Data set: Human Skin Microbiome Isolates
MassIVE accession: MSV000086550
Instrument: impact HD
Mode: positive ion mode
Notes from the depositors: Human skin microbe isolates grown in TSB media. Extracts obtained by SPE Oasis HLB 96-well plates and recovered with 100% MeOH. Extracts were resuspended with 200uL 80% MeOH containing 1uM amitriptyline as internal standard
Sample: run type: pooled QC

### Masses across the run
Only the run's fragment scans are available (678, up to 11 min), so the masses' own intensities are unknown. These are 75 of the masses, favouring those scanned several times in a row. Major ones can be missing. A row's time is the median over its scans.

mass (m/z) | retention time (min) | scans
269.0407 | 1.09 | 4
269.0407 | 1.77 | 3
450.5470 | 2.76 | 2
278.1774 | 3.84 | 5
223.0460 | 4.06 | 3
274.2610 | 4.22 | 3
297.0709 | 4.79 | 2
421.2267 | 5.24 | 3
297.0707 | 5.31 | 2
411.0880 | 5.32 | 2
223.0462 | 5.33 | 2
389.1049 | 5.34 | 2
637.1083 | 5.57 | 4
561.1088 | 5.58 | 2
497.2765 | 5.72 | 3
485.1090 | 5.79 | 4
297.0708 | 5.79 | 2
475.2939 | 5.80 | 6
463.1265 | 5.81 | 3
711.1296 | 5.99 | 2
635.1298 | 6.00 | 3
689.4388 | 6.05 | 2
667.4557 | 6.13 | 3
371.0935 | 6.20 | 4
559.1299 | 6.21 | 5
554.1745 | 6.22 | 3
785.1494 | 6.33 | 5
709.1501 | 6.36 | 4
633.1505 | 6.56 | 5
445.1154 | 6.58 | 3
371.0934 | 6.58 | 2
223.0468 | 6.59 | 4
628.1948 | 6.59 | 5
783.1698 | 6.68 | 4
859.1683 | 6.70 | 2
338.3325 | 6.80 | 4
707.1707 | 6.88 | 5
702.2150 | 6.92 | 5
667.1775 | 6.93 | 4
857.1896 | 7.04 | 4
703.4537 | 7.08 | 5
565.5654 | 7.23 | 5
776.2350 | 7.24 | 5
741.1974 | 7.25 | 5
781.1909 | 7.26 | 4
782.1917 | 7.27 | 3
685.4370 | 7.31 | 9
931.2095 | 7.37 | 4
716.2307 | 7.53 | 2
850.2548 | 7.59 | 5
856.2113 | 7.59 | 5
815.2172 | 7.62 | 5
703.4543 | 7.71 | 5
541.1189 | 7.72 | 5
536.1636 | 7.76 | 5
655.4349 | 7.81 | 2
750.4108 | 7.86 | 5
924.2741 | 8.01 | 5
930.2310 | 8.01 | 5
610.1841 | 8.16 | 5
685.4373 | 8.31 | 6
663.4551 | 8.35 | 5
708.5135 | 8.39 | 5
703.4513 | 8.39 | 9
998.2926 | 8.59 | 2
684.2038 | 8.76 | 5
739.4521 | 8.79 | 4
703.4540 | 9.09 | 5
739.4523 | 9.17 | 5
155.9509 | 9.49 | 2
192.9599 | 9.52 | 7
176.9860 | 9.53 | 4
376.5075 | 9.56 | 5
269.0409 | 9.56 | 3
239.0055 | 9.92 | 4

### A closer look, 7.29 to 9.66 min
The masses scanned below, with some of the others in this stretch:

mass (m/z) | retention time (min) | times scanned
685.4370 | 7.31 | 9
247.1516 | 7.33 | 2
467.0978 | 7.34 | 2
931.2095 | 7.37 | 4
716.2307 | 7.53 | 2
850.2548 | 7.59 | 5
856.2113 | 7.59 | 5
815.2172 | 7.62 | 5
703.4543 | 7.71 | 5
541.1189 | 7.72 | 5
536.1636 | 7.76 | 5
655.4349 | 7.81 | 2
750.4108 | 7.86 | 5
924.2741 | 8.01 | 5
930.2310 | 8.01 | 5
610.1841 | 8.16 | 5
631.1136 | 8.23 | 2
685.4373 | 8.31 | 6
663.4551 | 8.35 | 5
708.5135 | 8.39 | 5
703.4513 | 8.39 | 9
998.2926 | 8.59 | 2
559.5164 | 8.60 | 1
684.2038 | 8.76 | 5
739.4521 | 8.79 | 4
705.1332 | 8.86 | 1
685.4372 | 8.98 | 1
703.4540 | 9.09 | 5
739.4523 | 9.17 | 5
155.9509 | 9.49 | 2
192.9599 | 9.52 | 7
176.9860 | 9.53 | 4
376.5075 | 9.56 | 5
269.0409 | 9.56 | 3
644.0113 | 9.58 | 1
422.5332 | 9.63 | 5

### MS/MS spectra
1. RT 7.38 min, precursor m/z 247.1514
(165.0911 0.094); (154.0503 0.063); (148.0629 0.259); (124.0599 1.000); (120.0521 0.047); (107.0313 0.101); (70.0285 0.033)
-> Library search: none. No confident formula.

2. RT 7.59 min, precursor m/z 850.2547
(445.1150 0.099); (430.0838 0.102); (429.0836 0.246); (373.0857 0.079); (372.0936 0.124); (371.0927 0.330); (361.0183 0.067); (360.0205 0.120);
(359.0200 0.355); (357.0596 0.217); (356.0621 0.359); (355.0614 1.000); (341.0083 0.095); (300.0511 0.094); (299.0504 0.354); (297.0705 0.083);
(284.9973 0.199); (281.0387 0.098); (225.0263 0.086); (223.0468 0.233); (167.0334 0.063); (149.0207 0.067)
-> Tentative composition C42H44NO18+. Another ion of the same compound would help confirm this.

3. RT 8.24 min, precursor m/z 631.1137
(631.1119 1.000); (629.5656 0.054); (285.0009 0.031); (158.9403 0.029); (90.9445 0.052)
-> Reads as inorganic or metal-containing ion. (p = 0.65)

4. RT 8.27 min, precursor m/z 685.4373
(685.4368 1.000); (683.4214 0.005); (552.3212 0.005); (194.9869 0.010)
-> Ion formula C42H63NaO4P+; adduct and structure open. Another ion of the same compound would help confirm this.

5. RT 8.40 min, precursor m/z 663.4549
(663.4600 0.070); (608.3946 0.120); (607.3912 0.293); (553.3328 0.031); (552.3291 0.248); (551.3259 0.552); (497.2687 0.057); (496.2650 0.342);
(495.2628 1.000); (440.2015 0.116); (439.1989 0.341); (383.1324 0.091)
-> Ion formula C42H64O4P+; adduct and structure open. This scan alone may not settle the call.

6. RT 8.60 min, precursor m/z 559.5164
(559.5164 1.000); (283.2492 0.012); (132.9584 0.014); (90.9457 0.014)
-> Reads as inorganic or metal-containing ion. This scan alone may not settle the call. (p = 0.78)

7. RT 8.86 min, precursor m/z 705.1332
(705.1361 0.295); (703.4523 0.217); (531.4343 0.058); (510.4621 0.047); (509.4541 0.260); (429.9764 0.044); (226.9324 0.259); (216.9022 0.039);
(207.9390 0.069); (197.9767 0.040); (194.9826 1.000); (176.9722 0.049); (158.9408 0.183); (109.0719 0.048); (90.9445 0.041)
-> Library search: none. No confident formula.

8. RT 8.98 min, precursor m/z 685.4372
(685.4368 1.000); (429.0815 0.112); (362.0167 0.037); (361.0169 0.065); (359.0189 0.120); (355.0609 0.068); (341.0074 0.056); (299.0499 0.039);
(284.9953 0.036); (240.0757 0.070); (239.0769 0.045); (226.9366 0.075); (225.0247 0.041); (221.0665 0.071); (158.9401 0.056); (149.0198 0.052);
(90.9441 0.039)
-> Tentative composition C42H63NaO4P+. Another ion of the same compound would help confirm this.

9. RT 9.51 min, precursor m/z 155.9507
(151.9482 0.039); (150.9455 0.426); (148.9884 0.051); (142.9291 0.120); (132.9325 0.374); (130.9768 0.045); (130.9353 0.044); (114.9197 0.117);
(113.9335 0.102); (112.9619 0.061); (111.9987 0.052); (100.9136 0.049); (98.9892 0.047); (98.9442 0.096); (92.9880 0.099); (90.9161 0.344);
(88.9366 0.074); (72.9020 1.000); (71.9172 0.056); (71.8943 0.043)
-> Reads as inorganic or metal-containing ion. (p = 0.80)

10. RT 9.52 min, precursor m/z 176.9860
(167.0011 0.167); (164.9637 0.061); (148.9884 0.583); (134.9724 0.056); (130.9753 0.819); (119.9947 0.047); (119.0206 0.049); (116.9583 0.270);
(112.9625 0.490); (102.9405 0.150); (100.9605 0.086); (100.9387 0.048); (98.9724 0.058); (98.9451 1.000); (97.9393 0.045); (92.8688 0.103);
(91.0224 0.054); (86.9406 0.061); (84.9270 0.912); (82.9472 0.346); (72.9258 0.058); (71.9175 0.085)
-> Reads as inorganic or metal-containing ion. (p = 0.80)

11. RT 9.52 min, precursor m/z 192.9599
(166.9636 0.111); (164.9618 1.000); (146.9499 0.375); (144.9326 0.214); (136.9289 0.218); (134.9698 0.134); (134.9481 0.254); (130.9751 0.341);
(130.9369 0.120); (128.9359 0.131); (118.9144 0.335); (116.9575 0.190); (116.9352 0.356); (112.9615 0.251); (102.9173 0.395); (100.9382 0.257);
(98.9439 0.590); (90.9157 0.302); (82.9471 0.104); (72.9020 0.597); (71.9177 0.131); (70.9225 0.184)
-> Reads as inorganic or metal-containing ion. (p = 0.80)

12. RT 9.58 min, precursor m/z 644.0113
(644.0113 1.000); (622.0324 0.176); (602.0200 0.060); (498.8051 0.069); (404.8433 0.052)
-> Reads as inorganic or metal-containing ion. This scan alone may not settle the call. (p = 0.78)

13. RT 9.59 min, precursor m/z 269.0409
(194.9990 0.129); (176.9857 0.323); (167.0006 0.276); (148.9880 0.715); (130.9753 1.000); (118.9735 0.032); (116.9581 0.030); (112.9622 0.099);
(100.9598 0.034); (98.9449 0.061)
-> Reads as inorganic or metal-containing ion. (p = 0.80)

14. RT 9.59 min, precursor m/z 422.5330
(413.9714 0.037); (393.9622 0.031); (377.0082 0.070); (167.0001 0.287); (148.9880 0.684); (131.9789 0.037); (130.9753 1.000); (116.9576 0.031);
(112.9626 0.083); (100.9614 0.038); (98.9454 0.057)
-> Reads as inorganic or metal-containing ion. (p = 0.80)

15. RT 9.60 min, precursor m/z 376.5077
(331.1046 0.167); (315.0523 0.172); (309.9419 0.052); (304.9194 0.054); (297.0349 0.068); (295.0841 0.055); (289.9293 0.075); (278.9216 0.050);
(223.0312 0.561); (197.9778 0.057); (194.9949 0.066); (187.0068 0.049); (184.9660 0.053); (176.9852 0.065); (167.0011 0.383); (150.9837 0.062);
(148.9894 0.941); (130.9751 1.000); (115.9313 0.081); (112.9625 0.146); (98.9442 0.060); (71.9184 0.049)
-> Reads as inorganic or metal-containing ion. This scan alone may not settle the call. (p = 0.78)

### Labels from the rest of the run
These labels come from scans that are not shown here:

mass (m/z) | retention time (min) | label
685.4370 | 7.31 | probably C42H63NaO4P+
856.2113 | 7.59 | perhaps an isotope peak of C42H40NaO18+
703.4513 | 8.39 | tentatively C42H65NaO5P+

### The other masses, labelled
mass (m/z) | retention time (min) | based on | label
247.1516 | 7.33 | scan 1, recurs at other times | not assigned (perhaps background, or a peak's tail)
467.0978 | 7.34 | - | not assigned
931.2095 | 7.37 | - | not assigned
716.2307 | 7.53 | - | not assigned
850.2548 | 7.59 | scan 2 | tentatively C42H44NO18+
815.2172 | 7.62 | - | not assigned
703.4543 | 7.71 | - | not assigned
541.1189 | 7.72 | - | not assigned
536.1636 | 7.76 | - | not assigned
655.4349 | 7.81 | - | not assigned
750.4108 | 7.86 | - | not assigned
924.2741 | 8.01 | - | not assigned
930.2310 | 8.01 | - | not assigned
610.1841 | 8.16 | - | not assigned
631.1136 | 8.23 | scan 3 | probably an inorganic or metal-containing ion
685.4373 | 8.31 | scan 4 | probably C42H63NaO4P+
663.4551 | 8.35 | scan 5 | probably C42H64O4P+
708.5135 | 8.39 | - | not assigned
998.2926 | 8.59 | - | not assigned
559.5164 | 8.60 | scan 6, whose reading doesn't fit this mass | not assigned
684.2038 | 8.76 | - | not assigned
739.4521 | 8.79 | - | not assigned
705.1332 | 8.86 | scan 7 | not assigned
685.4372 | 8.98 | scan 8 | tentatively C42H63NaO4P+
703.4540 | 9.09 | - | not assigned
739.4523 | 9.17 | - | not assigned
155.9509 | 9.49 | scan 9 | probably an inorganic or metal-containing ion
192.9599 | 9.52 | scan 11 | probably an inorganic or metal-containing ion
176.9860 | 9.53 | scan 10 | probably an inorganic or metal-containing ion
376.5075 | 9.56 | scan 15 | probably an inorganic or metal-containing ion
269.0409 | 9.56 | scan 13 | probably an inorganic or metal-containing ion
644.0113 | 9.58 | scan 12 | probably an inorganic or metal-containing ion
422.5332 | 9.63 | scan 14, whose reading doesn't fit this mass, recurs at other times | not assigned (perhaps background, or a peak's tail)